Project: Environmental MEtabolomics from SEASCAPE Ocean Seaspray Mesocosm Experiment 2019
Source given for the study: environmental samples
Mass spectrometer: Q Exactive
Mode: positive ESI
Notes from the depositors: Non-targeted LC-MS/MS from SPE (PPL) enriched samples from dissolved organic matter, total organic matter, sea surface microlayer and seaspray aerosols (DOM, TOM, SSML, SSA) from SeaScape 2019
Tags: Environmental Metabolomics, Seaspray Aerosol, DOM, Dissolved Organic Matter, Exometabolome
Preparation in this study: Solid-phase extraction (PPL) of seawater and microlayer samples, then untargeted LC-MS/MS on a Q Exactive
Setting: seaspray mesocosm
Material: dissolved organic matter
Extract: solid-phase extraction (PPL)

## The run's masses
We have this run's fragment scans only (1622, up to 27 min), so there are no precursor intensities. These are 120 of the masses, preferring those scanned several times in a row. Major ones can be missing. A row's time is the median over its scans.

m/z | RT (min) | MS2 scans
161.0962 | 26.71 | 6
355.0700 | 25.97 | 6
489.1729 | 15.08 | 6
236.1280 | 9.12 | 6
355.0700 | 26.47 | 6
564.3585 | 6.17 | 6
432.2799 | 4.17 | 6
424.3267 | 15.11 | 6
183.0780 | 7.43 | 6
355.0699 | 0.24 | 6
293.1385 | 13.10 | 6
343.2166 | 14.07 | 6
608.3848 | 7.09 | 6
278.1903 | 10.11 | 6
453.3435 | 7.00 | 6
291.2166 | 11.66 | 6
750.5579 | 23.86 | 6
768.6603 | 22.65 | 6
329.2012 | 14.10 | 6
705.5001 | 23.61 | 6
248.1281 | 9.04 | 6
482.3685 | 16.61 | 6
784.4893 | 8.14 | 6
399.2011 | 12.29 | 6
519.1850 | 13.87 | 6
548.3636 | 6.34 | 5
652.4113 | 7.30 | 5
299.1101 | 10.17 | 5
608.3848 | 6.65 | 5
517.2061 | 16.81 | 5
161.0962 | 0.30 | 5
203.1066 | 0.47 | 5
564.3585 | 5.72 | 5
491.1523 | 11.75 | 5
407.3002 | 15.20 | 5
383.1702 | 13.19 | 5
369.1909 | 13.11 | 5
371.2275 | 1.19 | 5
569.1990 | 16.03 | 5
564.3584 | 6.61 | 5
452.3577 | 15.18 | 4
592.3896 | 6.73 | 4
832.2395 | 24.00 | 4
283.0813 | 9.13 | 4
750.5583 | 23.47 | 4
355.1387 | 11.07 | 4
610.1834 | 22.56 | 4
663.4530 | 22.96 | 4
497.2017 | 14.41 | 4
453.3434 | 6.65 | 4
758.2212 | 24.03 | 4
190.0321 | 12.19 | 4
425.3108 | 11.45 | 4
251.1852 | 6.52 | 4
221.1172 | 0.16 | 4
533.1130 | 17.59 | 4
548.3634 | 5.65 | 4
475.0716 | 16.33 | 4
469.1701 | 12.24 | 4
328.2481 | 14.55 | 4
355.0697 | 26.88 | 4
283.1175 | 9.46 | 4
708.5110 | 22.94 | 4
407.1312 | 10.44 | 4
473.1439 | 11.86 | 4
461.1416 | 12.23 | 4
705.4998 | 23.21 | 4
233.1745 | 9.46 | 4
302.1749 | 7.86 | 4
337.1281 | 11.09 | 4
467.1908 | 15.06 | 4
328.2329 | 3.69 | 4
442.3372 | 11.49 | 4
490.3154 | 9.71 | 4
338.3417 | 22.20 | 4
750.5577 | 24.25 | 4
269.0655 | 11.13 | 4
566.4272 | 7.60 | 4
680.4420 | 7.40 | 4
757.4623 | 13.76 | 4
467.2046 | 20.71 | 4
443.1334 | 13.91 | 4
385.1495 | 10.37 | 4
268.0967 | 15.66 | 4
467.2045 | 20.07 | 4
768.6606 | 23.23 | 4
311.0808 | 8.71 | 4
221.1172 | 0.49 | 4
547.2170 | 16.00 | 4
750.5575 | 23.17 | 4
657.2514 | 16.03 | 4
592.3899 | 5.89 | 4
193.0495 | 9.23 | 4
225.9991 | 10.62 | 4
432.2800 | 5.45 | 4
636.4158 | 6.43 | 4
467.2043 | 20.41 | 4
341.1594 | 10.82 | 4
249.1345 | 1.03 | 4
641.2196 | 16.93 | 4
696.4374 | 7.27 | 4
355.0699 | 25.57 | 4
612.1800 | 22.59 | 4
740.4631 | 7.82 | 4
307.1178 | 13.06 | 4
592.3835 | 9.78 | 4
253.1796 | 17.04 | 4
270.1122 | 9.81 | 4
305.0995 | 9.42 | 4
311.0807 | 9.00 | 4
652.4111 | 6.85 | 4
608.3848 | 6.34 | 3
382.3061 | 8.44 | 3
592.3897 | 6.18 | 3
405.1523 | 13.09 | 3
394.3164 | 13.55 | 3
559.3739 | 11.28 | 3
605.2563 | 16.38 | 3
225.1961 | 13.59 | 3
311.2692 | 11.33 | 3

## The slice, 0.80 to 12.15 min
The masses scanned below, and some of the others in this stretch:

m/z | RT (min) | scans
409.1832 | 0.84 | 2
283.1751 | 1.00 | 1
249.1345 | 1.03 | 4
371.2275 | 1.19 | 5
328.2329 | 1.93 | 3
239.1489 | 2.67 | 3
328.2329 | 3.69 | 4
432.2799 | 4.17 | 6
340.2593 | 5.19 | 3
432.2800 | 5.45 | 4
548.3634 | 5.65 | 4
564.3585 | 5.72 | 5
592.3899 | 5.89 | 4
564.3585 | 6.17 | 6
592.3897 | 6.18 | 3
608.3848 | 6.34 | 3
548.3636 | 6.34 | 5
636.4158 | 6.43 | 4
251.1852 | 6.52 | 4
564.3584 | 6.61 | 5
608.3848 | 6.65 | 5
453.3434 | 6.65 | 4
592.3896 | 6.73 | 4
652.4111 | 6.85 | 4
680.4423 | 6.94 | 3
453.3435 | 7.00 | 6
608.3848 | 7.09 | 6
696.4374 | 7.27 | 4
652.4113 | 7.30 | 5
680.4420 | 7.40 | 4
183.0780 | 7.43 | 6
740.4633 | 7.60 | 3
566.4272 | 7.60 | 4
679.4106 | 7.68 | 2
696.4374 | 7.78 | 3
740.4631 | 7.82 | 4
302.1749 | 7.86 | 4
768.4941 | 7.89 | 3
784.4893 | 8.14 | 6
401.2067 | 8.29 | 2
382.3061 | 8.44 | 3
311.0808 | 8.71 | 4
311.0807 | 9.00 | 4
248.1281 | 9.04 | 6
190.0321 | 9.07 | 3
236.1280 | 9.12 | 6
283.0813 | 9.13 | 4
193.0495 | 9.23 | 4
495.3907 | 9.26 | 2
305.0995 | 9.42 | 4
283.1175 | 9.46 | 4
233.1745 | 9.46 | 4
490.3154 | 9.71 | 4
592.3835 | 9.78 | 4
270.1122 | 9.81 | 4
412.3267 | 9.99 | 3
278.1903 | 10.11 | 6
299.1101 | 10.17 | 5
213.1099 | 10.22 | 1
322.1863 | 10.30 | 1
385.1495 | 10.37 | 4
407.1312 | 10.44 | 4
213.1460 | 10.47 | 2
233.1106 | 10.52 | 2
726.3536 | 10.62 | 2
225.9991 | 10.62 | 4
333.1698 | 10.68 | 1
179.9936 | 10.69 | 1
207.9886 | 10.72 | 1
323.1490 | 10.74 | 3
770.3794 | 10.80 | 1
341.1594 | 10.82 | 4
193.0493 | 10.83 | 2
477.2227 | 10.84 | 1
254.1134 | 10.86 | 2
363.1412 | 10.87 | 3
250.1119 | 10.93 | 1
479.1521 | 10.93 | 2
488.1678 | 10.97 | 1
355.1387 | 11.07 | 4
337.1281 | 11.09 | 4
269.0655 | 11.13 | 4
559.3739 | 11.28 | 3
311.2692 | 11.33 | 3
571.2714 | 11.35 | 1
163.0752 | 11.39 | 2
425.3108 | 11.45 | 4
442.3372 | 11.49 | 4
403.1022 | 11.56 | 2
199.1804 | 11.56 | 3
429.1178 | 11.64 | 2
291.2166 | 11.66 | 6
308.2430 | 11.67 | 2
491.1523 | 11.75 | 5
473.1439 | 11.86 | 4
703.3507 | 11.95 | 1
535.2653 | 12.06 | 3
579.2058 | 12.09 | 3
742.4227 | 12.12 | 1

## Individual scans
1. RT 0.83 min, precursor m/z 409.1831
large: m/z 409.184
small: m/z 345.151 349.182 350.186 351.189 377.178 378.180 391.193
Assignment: Tentative composition C16H34KO9+. Another ion of the same compound would help confirm this.

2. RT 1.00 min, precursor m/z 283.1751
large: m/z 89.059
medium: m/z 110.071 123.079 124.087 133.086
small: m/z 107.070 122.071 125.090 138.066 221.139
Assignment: Composition C12H27O7+; not identified further. Likely class: Organooxygen compounds. May be an in-source fragment.

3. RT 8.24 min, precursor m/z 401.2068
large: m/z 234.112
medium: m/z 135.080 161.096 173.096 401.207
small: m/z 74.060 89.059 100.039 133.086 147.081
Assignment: Assigned ions: 234.112 C13H16NO3+, 173.096 C12H13O+. Likely formula C22H28N2O5 ([M+H]+, ion C22H29N2O5+).
Possible structures for C22H28N2O5 [M+H]+ (probability):
0.20 CC(Cc1ccc(OCC2CNC(=O)O2)cc1)NCC(O)COc1ccccc1 (in silico)
0.80 other

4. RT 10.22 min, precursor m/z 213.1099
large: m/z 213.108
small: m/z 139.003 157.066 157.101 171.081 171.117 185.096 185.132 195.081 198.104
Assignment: Composition C9H18NaO4+; not identified further. Another ion of the same compound would help confirm this.

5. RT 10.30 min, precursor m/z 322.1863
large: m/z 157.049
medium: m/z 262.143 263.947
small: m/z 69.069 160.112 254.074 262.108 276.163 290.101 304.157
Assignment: Likely formula C14H24O7 ([M+NH4]+, ion C14H28NO7+). This scan alone may not settle the call.
Possible structures for C14H24O7 [M+NH4]+ (probability):
0.07 CCCCOC(=O)CC(O)(CC(=O)OCC)C(=O)OCC
0.06 CCOC(=O)CC(O)(CC(=O)OC(C)(C)C)C(=O)OCC (in silico)
0.03 triethyl 2-ethoxypropane-1,2,3-tricarboxylate, CCOC(=O)CC(CC(=O)OCC)(OCC)C(=O)OCC
0.84 other

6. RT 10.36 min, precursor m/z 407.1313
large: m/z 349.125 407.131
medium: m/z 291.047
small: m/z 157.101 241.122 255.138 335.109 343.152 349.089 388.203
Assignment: Tentative composition C18H24NaO9+. This scan alone may not settle the call.

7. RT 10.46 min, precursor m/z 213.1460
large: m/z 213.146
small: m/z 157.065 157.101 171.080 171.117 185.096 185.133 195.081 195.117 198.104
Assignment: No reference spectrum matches. No formula scored well.

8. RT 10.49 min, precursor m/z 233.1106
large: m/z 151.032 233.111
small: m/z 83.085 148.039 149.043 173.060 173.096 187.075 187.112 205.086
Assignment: Tentatively N-Cyclohexyl-1,3-benzothiazol-2-amine, c1ccc2sc(NC3CCCCC3)nc2c1 or a related isomer (C13H16N2S, [M+H]+). This scan alone may not settle the call.
Possible structures for C13H16N2S [M+H]+ (probability):
0.31 N-Cyclohexyl-1,3-benzothiazol-2-amine, c1ccc2sc(NC3CCCCC3)nc2c1
0.03 3-cyclohexyl-1H-benzimidazole-2-thione, S=c1[nH]c2ccccc2n1C1CCCCC1
0.66 other

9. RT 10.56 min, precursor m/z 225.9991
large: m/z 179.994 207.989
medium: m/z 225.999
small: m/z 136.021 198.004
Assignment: [M+H]+ of C9H7NO2S2, probably 2-(1,3-benzothiazol-2-ylsulfanyl)acetic acid, O=C(O)CSc1nc2ccccc2s1. Likely class: Benzothiazoles.
Possible structures for C9H7NO2S2 [M+H]+ (probability):
0.79 2-(1,3-benzothiazol-2-ylsulfanyl)acetic acid, O=C(O)CSc1nc2ccccc2s1
0.21 other

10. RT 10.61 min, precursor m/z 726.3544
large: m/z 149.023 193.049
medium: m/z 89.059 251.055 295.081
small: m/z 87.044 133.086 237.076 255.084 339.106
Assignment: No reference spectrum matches. No formula scored well. Low-mass fragments fit 133.086 C6H13O3+, 89.059 C4H9O2+, 87.044 C4H7O2+. Often a marker: 89.059 (polyethylene glycol unit); isomers are possible.

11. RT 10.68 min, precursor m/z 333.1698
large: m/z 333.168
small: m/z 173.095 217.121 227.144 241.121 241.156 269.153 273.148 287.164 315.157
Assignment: Composition C19H25O5+; not identified further. This scan alone may not settle the call.

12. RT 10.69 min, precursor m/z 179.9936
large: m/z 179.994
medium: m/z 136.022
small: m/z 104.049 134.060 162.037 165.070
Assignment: Tentative composition C8H6NS2+. May be an in-source fragment.

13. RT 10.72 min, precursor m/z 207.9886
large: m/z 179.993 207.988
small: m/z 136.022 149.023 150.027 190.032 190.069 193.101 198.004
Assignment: [M+H-H2O]+ of C9H7NO2S2, probably 2-(1,3-benzothiazol-2-ylsulfanyl)acetic acid, O=C(O)CSc1nc2ccccc2s1. Likely class: Benzothiazoles.
Possible structures for C9H7NO2S2 [M+H-H2O]+ (probability):
0.78 2-(1,3-benzothiazol-2-ylsulfanyl)acetic acid, O=C(O)CSc1nc2ccccc2s1
0.22 other

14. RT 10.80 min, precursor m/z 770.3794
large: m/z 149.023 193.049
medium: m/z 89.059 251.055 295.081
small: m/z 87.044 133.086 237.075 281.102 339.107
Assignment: Tentative composition C34H60NO18+. Another ion of the same compound would help confirm this.

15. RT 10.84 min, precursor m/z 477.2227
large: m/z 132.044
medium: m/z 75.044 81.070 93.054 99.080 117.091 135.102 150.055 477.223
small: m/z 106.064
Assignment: Assigned ions: 150.055 C8H8NO2+, 132.044 C8H6NO+, 81.070 C6H9+. Tentative composition C24H33N2O8+. Likely class: Benzene and substituted derivatives.

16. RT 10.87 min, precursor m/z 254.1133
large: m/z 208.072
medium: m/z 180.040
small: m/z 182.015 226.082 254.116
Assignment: Likely formula C11H15N3O4 ([M+H]+, ion C11H16N3O4+).
Possible structures for C11H15N3O4 [M+H]+ (probability):
0.06 diethyl 2-[(1H-pyrazol-5-ylamino)methylidene]propanedioate, CCOC(=O)C(=CNc1ccn[nH]1)C(=O)OCC
0.05 diethyl 2,6-diaminopyridine-3,5-dicarboxylate, CCOC(=O)c1cc(C(=O)OCC)c(N)nc1N
0.89 other

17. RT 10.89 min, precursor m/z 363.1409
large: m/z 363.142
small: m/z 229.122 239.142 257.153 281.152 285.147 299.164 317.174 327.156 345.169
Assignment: Tentative composition C17H24NaO7+. This scan alone may not settle the call.

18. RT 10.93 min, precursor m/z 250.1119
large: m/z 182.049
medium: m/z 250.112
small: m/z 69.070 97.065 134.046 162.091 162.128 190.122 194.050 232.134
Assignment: [M+H]+ of C11H15N5S, probably N-(3-methylbut-2-enyl)-2-methylsulfanyl-7H-purin-6-amine, CSc1nc(NCC=C(C)C)c2[nH]cnc2n1. Likely class: Imidazopyrimidines.
Possible structures for C11H15N5S [M+H]+ (probability):
0.76 N-(3-methylbut-2-enyl)-2-methylsulfanyl-7H-purin-6-amine, CSc1nc(NCC=C(C)C)c2[nH]cnc2n1
0.24 other

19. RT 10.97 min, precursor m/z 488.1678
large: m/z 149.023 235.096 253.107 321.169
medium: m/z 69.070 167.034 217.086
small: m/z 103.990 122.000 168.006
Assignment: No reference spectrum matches. Candidate ion formulas, none certain: C26H27NNaO7+, score 0.39; C21H31NO10P+, score 0.38; C23H31KNO8+, score 0.10. Low-mass fragments fit 69.070 C5H9+.

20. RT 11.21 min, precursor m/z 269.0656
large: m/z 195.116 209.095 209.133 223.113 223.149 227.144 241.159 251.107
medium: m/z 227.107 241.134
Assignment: Tentative composition C12H13O7+. This scan alone may not settle the call.

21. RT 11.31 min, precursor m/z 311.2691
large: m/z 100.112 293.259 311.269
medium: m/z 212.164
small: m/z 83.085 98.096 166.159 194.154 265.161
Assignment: [M+H]+ of C18H34N2O2; best candidate, uncertain: 1,8-diazacycloicosane-9,20-dione, O=C1CCCCCCCCCCC(=O)NCCCCCCN1.
Possible structures for C18H34N2O2 [M+H]+ (probability):
0.52 1,8-diazacycloicosane-9,20-dione, O=C1CCCCCCCCCCC(=O)NCCCCCCN1
0.48 other

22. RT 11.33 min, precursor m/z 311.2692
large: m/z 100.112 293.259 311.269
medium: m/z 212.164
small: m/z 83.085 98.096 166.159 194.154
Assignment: [M+H]+ of C18H34N2O2; best candidate, uncertain: 1,8-diazacycloicosane-9,20-dione, O=C1CCCCCCCCCCC(=O)NCCCCCCN1.
Possible structures for C18H34N2O2 [M+H]+ (probability):
0.52 1,8-diazacycloicosane-9,20-dione, O=C1CCCCCCCCCCC(=O)NCCCCCCN1
0.48 other

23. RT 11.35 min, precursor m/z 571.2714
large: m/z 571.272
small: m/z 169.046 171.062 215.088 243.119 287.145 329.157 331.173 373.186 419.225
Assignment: Likely formula C26H44O12 ([M+Na]+, ion C26H44NaO12+).

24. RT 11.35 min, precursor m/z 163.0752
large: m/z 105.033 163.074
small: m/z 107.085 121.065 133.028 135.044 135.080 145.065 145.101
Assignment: Composition C10H11O2+; not identified further. This scan alone may not settle the call.

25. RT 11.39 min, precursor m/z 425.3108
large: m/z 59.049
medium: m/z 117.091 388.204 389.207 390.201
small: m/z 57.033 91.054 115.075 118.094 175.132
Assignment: [M+H]+ of C21H44O8; best candidate, uncertain: PPG (7), CC(O)COC(C)COC(C)COC(C)COC(C)COC(C)COC(C)CO. Likely class: Organooxygen compounds.
Possible structures for C21H44O8 [M+H]+ (probability):
0.62 PPG (7), CC(O)COC(C)COC(C)COC(C)COC(C)COC(C)COC(C)CO
0.38 other

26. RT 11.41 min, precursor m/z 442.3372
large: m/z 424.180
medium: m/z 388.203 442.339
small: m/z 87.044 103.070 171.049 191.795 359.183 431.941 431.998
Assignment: Appears at about the same time as scan 25, and the two masses fit one molecule, C21H44O8, as [M+H]+ there and [M+NH4]+ here. The ion is then C21H48NO8+.

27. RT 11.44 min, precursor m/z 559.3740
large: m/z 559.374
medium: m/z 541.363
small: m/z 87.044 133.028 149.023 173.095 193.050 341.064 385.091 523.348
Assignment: Tentative composition C32H51N2O6+. This scan alone may not settle the call.

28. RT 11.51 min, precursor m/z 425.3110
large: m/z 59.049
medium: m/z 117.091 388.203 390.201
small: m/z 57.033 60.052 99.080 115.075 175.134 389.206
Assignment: [M+H]+ of C21H44O8; best candidate, uncertain: PPG (7), CC(O)COC(C)COC(C)COC(C)COC(C)COC(C)COC(C)CO. Likely class: Organooxygen compounds.
Possible structures for C21H44O8 [M+H]+ (probability):
0.62 PPG (7), CC(O)COC(C)COC(C)COC(C)COC(C)COC(C)COC(C)CO
0.38 other

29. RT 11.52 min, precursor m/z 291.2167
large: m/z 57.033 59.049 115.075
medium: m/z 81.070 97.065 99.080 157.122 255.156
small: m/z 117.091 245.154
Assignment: Tentatively C=CCOCC(C)OCC(C)OCC(C)OCC(C)O or a related isomer (C15H30O5, [M+H]+).
Possible structures for C15H30O5 [M+H]+ (probability):
0.40 C=CCOCC(C)OCC(C)OCC(C)OCC(C)O
0.18 2-[2-[2-(2-prop-2-enoxypropoxy)propoxy]propoxy]propan-1-ol, C=CCOC(C)COC(C)COC(C)COC(C)CO
0.42 other

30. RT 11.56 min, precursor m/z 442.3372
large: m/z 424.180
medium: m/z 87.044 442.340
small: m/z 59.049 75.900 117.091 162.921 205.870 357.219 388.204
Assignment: Elutes with scan 25, and the two masses fit one molecule, C21H44O8, as [M+H]+ there and [M+NH4]+ here. So this ion is probably C21H48NO8+.

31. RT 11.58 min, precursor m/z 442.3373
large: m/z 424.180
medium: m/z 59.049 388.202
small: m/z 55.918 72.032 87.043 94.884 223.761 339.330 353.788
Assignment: Elutes with scan 25, and the two masses fit one molecule, C21H44O8, as [M+H]+ there and [M+NH4]+ here. The ion is then C21H48NO8+.

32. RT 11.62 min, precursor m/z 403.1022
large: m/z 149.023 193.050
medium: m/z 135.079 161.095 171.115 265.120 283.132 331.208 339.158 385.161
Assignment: Likely formula C20H18O9 ([M+H]+, ion C20H19O9+).
Possible structures for C20H18O9 [M+H]+ (probability):
0.38 O=C(O)c1ccc(C(=O)OCCOC(=O)c2ccc(C(=O)OCCO)cc2)cc1
0.19 O=C(O)c1ccccc1C(=O)OCCOCCOC(=O)c1ccccc1C(=O)O
0.43 other

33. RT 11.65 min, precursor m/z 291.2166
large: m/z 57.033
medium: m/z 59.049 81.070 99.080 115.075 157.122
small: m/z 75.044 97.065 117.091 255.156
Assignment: Peaks explained: 115.075 C6H11O2+, 59.049 C3H7O+, 57.033 C3H5O+. Tentatively C=CCOCC(C)OCC(C)OCC(C)OCC(C)O or a related isomer (C15H30O5, [M+H]+).
Possible structures for C15H30O5 [M+H]+ (probability):
0.40 C=CCOCC(C)OCC(C)OCC(C)OCC(C)O
0.18 2-[2-[2-(2-prop-2-enoxypropoxy)propoxy]propoxy]propan-1-ol, C=CCOC(C)COC(C)COC(C)COC(C)CO
0.42 other

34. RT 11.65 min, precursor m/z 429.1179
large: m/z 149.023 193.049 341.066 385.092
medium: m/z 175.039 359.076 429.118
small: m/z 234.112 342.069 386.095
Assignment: Assigned ions: 385.092 C20H17O8+, 341.066 C18H13O7+, 149.023 C8H5O3+. Likely formula C22H20O9 ([M+H]+, ion C22H21O9+). Likely class: Carboxylic acids and derivatives.
Possible structures for C22H20O9 [M+H]+ (probability):
0.27 O=C1OCCOCCOC(=O)c2cccc(c2)C(=O)OCCOC(=O)c2cccc1c2
0.27 O=C1OCCOCCOC(=O)c2ccc(cc2)C(=O)OCCOC(=O)c2ccc1cc2
0.46 other

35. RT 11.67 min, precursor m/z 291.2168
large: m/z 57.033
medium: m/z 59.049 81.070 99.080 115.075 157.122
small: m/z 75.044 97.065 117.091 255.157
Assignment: Tentatively C=CCOCC(C)OCC(C)OCC(C)OCC(C)O or a related isomer (C15H30O5, [M+H]+).
Possible structures for C15H30O5 [M+H]+ (probability):
0.40 C=CCOCC(C)OCC(C)OCC(C)OCC(C)O
0.18 2-[2-[2-(2-prop-2-enoxypropoxy)propoxy]propoxy]propan-1-ol, C=CCOC(C)COC(C)COC(C)COC(C)CO
0.42 other

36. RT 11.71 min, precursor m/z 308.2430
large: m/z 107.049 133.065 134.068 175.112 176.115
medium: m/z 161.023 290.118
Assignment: Tentative composition C15H34NO5+. Another ion of the same compound would help confirm this.

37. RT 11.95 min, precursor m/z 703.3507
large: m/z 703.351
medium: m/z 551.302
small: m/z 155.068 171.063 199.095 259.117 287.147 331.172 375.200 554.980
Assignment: Likely formula C32H56O15 ([M+Na]+, ion C32H56NaO15+). Another ion of the same compound would help confirm this.

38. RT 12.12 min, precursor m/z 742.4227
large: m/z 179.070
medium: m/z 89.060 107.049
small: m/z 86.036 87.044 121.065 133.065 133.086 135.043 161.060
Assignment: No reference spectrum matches. No formula scored well. Low-mass fragments fit 133.086 C6H13O3+, 121.065 C8H9O+, 107.049 C7H7O+, 89.060 C4H9O2+, 87.044 C4H7O2+. Often a marker: 89.060 (polyethylene glycol unit); isomers are possible.

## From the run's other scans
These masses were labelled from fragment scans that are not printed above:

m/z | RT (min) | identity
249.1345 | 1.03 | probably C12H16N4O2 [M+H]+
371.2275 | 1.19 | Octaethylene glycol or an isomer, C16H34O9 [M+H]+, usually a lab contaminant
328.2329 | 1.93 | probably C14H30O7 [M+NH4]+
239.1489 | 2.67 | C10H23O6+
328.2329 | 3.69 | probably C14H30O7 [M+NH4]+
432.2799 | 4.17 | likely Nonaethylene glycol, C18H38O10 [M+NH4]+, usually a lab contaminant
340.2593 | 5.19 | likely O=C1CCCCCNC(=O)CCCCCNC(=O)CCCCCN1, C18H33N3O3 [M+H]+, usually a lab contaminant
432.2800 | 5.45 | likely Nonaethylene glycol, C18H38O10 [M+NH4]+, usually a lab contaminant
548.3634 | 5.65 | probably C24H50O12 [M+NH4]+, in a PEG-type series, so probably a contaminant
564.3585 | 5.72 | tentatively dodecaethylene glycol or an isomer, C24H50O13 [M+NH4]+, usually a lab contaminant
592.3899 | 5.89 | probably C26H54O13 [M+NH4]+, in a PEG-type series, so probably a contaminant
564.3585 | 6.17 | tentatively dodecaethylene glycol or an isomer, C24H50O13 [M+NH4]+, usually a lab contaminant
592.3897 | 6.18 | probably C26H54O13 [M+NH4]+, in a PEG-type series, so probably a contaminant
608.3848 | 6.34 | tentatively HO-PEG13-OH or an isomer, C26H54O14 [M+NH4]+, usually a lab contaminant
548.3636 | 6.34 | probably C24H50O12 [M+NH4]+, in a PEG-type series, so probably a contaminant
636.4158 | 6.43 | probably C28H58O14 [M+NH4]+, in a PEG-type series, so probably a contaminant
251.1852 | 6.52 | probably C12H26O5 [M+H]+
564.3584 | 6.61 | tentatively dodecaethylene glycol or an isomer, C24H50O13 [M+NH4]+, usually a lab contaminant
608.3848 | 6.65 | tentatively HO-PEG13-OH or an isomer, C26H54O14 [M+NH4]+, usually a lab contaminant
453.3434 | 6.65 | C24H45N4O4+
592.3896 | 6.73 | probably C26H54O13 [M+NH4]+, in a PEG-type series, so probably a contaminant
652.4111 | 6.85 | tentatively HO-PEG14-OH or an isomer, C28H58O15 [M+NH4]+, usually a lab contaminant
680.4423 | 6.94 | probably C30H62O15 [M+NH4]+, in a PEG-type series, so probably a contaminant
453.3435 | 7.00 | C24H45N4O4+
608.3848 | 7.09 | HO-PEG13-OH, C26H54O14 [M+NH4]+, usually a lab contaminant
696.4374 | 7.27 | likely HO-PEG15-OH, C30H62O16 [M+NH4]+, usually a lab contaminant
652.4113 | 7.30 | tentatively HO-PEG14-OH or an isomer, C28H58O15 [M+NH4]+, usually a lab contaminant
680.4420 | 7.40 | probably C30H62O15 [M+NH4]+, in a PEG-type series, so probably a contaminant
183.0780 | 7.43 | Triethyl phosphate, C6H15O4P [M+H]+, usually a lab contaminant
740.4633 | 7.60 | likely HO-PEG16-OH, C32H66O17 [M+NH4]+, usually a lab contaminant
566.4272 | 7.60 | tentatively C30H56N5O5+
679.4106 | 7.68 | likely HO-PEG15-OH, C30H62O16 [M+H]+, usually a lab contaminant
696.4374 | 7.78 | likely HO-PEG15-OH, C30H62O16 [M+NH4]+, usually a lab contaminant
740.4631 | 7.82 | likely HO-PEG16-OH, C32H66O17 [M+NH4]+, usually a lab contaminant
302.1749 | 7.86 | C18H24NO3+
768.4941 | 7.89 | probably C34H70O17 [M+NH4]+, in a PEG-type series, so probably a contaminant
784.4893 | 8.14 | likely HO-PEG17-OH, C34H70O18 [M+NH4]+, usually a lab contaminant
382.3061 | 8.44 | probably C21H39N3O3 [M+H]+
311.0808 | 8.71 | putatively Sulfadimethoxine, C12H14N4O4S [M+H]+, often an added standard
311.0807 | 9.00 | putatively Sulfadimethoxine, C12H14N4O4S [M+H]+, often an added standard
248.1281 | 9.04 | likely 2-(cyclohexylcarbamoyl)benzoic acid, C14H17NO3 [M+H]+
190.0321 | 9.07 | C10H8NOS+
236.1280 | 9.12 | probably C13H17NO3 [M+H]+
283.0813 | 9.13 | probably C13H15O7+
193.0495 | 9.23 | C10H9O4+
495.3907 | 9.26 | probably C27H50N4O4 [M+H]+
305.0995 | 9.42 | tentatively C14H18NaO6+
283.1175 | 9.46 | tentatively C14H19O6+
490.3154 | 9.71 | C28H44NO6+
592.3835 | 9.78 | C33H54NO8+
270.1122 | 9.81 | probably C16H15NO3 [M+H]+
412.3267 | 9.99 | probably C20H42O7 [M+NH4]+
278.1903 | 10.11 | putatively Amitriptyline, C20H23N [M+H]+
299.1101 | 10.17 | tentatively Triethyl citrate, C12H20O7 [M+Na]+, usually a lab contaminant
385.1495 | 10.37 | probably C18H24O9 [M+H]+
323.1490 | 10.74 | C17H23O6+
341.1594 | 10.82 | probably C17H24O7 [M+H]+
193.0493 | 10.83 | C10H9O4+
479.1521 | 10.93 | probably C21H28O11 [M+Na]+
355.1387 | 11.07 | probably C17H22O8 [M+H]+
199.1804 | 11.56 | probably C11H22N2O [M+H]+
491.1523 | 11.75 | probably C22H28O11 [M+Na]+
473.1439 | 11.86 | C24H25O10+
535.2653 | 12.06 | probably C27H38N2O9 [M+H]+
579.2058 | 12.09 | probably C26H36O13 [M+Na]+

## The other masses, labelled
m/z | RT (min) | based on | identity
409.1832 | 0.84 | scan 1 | tentatively C16H34KO9+
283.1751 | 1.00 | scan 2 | C12H27O7+, in a PEG-type series, so probably a contaminant
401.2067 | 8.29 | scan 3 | probably C22H28N2O5 [M+H]+
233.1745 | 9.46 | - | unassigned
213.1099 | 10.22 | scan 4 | probably C9H18NaO4+
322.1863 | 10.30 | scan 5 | probably C14H24O7 [M+NH4]+
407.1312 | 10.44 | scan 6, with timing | probably [M+Na]+ of the molecule that gives 385.1495 (C18H24O9)
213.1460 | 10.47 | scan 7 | unassigned
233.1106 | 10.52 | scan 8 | tentatively N-Cyclohexyl-1,3-benzothiazol-2-amine or an isomer, C13H16N2S [M+H]+, usually a lab contaminant
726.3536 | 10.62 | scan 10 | unassigned
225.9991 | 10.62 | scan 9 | likely 2-(1,3-benzothiazol-2-ylsulfanyl)acetic acid, C9H7NO2S2 [M+H]+, usually a lab contaminant
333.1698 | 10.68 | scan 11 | probably C19H25O5+
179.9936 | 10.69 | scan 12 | tentatively C8H6NS2+
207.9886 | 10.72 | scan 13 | likely 2-(1,3-benzothiazol-2-ylsulfanyl)acetic acid, C9H7NO2S2 [M+H-H2O]+, usually a lab contaminant
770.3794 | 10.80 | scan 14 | tentatively C34H60NO18+
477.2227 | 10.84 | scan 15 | tentatively C24H33N2O8+
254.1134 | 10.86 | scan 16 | probably C11H15N3O4 [M+H]+
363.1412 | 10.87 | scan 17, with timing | probably [M+Na]+ of the molecule that gives 341.1594 (C17H24O7)
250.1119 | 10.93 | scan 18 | likely N-(3-methylbut-2-enyl)-2-methylsulfanyl-7H-purin-6-amine, C11H15N5S [M+H]+
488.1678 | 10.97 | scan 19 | unassigned
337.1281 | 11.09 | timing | probably [M+H-H2O]+ of the molecule that gives 355.1387 (C17H22O8)
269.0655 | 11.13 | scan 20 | tentatively C12H13O7+
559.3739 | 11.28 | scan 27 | tentatively C32H51N2O6+
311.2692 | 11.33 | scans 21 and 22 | tentatively 1,8-diazacycloicosane-9,20-dione, C18H34N2O2 [M+H]+, usually a lab contaminant
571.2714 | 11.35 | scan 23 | probably C26H44O12 [M+Na]+
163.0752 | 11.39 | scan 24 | probably C10H11O2+
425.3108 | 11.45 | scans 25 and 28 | tentatively PPG (7), C21H44O8 [M+H]+, usually a lab contaminant
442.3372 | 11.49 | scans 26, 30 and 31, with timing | probably [M+NH4]+ of the molecule that gives 425.3108 (tentatively PPG (7)), usually a lab contaminant
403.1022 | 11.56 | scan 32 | probably C20H18O9 [M+H]+
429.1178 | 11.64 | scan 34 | probably C22H20O9 [M+H]+
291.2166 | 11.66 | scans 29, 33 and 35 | tentatively C=CCOCC(C)OCC(C)OCC(C)OCC(C)O or an isomer, C15H30O5 [M+H]+, usually a lab contaminant
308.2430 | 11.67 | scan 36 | tentatively C15H34NO5+
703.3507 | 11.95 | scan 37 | probably C32H56O15 [M+Na]+
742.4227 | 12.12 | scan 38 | unassigned

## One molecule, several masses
- At 10.37 min, 2 masses probably come from one molecule, C18H24O9: 385.1495 [M+H]+ and 407.1312 [M+Na]+.
- At 10.82 min, 2 masses probably come from one molecule, C17H24O7: 341.1594 [M+H]+ and 363.1412 [M+Na]+.
- At 11.07 min, 2 masses probably come from one molecule, C17H22O8: 355.1387 [M+H]+ and 337.1281 [M+H-H2O]+.
- At 11.45 min, 2 masses probably come from one molecule, tentatively PPG (7) (C21H44O8), usually a lab contaminant: 425.3108 [M+H]+ and 442.3372 [M+NH4]+.